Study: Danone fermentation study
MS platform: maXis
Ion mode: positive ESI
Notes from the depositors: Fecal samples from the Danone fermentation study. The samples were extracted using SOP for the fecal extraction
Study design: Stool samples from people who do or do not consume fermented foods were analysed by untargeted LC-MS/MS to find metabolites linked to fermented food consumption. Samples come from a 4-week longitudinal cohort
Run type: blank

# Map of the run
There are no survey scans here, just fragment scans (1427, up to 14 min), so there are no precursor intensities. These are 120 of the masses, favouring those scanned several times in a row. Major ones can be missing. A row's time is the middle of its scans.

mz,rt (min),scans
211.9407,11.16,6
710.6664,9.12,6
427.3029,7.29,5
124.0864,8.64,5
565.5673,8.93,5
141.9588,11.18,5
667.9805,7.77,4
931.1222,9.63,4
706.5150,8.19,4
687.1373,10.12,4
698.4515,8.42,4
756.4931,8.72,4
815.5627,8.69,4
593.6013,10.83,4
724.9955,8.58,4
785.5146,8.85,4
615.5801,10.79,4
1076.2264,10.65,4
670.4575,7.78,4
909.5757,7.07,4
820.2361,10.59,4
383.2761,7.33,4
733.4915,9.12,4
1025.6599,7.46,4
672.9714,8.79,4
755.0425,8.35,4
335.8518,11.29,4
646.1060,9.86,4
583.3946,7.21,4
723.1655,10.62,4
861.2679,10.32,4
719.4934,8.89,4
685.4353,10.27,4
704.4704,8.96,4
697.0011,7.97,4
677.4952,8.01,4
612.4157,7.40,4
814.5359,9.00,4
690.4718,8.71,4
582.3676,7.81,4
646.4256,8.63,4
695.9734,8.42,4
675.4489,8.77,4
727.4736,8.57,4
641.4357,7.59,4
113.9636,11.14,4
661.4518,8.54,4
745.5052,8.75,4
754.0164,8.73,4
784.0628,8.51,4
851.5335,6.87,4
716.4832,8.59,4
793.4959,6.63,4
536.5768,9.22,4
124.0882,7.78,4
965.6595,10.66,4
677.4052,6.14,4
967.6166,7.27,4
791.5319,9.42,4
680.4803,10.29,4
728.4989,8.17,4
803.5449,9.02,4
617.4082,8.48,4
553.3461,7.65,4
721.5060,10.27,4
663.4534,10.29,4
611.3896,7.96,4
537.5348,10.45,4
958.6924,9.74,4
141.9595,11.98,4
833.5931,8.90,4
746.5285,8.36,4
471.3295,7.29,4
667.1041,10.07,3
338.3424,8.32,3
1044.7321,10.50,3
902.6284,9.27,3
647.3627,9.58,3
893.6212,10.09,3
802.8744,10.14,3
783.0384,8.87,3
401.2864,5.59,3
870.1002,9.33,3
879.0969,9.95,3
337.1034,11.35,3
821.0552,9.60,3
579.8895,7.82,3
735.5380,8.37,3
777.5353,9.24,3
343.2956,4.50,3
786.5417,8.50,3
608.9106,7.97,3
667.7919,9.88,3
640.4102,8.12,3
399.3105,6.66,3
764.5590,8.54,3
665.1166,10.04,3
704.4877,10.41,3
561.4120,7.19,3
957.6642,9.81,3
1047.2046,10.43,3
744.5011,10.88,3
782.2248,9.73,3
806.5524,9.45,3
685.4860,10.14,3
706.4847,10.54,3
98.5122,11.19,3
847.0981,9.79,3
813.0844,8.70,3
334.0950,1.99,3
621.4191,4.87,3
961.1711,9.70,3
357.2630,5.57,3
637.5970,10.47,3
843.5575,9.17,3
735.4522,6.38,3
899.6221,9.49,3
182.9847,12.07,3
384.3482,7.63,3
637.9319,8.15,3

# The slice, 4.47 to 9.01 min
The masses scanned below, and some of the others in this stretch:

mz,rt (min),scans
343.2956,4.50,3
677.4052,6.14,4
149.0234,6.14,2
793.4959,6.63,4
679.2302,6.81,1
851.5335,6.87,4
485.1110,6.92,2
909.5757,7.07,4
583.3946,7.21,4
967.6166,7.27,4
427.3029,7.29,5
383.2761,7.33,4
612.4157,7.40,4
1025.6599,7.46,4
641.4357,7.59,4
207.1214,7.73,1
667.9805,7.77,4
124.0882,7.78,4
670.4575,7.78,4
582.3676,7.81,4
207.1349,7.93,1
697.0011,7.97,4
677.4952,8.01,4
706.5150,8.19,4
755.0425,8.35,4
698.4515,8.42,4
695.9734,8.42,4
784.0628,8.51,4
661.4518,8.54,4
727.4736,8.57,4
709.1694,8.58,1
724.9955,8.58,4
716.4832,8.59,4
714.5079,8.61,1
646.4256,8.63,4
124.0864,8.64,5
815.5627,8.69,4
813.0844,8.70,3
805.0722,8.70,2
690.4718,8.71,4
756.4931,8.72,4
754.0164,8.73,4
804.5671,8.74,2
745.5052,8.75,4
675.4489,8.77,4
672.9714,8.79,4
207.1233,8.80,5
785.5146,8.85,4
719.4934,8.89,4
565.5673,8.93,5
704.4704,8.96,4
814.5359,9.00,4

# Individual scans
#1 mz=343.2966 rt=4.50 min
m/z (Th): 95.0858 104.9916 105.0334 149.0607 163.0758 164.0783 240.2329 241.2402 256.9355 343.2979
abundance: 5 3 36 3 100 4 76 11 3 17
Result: The ion is C19H39N2O3+. Estimated probability 1.00.
Peak formulas, by exact mass:
  343.2979 C19H39N2O3+ precursor
  240.2329 C15H30NO+
  163.0758 C10H11O2+
  105.0334 C7H5O+
  95.0858 C7H11+

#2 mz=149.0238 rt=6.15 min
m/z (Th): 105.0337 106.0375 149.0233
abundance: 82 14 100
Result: The ion is C8H5O3+. Estimated probability 0.99.
Peak formulas, by exact mass:
  149.0233 C8H5O3+ precursor
  105.0337 C7H5O+ loss of CO2

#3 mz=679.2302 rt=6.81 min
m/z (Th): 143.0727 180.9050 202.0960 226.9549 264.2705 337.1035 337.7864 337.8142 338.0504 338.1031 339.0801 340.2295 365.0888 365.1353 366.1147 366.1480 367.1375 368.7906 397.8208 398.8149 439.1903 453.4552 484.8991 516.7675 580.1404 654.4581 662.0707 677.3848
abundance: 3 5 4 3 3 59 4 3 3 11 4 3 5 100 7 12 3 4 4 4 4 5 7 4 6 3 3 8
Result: Ranked ion formulas (unconfirmed): C26H39N4O17+ 0.10. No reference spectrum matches.

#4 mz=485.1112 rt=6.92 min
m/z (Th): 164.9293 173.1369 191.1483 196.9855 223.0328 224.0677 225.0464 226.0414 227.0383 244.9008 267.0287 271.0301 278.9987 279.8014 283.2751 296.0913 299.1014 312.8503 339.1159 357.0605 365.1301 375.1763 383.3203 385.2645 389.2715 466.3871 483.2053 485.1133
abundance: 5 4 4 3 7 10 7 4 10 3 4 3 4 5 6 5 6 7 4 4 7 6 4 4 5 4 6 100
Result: The ion is C23H21F3N2NaO3S+. Another ion of the same compound would help confirm this. Estimated probability 0.98.
Peak formulas, by exact mass:
  485.1133 C23H21F3N2NaO3S+ precursor
  227.0383 C11H6F2N2Na+

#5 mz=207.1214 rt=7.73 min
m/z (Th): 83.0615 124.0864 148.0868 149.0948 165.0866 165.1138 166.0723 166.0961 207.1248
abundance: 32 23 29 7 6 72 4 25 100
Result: The ion is C10H15N4O+. Estimated probability 0.92.
Peak formulas, by exact mass:
  207.1248 C10H15N4O+ precursor
  165.1138 C8H13N4+ loss of C2H2O
  148.0868 C8H10N3+ loss of C2H5NO
  124.0864 C6H10N3+ loss of C4H5NO

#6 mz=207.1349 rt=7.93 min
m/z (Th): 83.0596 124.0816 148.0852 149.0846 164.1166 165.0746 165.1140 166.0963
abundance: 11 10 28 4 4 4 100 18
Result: No confident formula. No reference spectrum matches.

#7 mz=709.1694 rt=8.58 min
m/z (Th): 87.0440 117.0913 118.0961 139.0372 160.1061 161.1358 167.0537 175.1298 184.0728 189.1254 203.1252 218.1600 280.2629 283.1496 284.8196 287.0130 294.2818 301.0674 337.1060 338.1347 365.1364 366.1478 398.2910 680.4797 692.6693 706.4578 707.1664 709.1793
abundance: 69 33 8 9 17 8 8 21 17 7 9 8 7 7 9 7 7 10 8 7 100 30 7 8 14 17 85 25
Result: Small ions: 117.0913 C6H13O2+, 87.0440 C4H7O2+. No confident formula. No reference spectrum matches.

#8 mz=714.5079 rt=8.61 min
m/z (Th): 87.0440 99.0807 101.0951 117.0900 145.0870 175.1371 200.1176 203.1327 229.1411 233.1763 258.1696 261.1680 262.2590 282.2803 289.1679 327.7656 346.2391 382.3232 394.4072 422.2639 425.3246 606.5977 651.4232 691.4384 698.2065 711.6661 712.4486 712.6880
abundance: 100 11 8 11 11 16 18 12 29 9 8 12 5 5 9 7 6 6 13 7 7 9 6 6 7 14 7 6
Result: Small ions: 99.0807 C6H11O+, 87.0440 C4H7O2+. No confident formula. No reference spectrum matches.

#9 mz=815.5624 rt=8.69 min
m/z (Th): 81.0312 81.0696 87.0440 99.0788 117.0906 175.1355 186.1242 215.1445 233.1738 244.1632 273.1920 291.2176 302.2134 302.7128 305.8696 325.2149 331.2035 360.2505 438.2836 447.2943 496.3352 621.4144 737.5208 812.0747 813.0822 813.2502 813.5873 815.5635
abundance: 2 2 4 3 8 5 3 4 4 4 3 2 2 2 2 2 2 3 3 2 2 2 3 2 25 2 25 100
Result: Tentative composition C42H82NNaO10P+. What was isolated is the M+1 isotope of that ion.

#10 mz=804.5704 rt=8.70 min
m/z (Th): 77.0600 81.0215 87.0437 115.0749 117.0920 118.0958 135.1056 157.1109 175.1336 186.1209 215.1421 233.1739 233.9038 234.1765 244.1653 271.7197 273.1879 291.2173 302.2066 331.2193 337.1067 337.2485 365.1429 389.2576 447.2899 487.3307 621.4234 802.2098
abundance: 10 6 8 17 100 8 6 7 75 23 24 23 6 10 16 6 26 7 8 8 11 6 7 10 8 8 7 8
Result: Small ions: 87.0437 C4H7O2+, 77.0600 C3H9O2+. No confident formula. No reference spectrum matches.

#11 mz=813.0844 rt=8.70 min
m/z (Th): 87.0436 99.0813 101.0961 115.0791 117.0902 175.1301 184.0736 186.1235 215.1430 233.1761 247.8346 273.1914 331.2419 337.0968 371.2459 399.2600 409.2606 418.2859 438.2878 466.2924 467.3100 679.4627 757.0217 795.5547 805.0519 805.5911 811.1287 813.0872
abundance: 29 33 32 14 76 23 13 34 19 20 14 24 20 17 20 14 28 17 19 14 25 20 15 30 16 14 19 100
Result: Mass differences fit C4H8 to 757.0217. Small ions: 101.0961 C6H13O+, 87.0436 C4H7O2+. No confident formula. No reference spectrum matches.

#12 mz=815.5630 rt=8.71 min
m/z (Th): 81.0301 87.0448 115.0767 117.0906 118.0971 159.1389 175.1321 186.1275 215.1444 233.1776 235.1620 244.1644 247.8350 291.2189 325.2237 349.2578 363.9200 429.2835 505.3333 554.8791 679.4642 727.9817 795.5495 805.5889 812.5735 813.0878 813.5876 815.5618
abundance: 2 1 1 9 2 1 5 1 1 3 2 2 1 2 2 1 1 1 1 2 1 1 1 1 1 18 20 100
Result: Small ions: 118.0971 C4H12N3O+, 87.0448 C4H7O2+. No confident formula. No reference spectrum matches.

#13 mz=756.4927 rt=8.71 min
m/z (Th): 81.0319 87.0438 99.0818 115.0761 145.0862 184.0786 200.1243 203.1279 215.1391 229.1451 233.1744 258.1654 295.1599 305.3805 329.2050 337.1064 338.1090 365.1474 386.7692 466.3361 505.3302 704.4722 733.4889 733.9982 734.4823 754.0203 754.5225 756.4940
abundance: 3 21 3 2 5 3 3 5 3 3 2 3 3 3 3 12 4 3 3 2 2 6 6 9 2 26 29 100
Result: Small ions: 145.0862 C7H13O3+, 115.0761 C6H11O2+, 87.0438 C4H7O2+. No confident formula. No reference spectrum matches.

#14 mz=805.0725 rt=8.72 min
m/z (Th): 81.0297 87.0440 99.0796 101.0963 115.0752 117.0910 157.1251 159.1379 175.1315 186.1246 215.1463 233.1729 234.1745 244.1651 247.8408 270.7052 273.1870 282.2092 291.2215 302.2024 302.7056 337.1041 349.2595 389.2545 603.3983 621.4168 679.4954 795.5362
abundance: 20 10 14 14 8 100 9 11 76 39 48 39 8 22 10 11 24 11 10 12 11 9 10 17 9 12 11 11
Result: Small ions: 159.1379 C9H19O2+, 117.0910 C6H13O2+, 101.0963 C6H13O+, 87.0440 C4H7O2+. No confident formula. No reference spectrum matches.

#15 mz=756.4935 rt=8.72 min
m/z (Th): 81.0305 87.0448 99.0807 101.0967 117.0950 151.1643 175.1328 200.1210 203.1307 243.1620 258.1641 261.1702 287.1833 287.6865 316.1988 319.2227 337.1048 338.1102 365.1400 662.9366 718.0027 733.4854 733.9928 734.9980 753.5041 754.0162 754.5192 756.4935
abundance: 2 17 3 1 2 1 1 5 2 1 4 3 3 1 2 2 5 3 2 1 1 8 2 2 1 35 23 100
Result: Tentative composition C40H70NO12+. A better scan would help confirm this.

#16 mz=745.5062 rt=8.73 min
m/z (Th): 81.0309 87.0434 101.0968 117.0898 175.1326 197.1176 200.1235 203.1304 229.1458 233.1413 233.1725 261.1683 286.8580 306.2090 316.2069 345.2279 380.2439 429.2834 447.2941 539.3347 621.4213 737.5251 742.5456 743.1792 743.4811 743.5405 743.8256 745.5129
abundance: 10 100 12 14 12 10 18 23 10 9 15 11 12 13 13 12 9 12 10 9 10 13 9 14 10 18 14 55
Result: Small ions: 101.0968 C6H13O+, 87.0434 C4H7O2+. No confident formula. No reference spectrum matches.

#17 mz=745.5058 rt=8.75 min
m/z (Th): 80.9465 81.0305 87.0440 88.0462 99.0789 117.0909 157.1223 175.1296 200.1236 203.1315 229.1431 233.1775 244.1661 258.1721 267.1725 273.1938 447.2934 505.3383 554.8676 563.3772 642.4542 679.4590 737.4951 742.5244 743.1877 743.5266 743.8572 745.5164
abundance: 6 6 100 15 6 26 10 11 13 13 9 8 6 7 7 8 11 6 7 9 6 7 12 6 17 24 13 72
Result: Small ions: 157.1223 C9H17O2+, 117.0909 C6H13O2+, 87.0440 C4H7O2+. No confident formula. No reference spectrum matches.

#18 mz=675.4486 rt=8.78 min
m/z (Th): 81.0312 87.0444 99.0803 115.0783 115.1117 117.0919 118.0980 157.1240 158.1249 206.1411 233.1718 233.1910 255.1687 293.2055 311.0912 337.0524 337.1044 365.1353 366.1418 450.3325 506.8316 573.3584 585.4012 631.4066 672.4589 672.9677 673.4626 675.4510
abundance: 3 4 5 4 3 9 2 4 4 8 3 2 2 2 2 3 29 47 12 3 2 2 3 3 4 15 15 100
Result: Small ions: 115.1117 C7H15O+, 87.0444 C4H7O2+. No confident formula. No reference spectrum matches.

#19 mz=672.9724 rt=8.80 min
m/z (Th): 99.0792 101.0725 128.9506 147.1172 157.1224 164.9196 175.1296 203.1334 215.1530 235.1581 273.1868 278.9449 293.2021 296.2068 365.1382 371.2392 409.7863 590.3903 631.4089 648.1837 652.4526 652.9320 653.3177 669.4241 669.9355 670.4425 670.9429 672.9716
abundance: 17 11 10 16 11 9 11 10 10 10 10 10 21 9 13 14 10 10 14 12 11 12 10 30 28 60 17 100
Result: Small ions: 157.1224 C9H17O2+, 147.1172 C11H15+. No confident formula. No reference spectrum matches.

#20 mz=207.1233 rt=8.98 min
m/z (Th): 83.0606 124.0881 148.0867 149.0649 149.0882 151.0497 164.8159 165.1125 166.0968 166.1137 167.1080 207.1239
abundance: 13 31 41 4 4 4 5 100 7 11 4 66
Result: Likely formula C10H14N4O ([M+H]+, ion C10H15N4O+). Estimated probability 0.80.
Peak formulas, by exact mass:
  207.1239 C10H15N4O+ precursor
  166.0968 C8H12N3O+ loss of C2H3N
  165.1125 C8H13N4+ loss of C2H2O
  148.0867 C8H10N3+ loss of C2H5NO
  83.0606 C4H7N2+

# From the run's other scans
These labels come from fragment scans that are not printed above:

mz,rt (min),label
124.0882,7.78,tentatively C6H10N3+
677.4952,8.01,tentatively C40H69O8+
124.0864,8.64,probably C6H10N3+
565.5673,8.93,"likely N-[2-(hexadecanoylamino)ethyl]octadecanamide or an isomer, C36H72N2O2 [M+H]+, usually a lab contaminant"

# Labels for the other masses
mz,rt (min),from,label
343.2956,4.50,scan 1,C19H39N2O3+
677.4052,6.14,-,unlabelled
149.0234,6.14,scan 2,C8H5O3+
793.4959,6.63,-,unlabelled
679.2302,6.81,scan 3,unlabelled
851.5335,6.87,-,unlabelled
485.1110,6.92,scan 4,probably C23H21F3N2NaO3S+
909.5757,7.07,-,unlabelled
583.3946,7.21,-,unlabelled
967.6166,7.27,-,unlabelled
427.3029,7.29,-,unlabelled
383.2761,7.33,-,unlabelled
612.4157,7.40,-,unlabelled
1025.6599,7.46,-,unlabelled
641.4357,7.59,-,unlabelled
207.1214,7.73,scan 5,C10H15N4O+
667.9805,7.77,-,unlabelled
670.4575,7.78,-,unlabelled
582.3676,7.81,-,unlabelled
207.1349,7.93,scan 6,unlabelled
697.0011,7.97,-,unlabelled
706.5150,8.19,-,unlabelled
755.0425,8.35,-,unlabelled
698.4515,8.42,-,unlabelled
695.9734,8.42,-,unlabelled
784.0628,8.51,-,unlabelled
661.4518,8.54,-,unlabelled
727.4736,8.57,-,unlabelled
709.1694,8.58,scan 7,unlabelled
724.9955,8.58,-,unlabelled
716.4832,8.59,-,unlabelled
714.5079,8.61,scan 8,unlabelled
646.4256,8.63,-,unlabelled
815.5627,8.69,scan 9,perhaps an isotope peak of C42H82NNaO10P+
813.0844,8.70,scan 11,unlabelled
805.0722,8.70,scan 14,unlabelled
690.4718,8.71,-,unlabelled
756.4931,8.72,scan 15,tentatively C40H70NO12+
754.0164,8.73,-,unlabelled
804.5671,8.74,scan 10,unlabelled
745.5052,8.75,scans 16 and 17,unlabelled
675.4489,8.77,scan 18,unlabelled
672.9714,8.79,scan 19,unlabelled
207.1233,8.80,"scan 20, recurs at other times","probably C10H14N4O [M+H]+ (perhaps background, or a peak's tail)"
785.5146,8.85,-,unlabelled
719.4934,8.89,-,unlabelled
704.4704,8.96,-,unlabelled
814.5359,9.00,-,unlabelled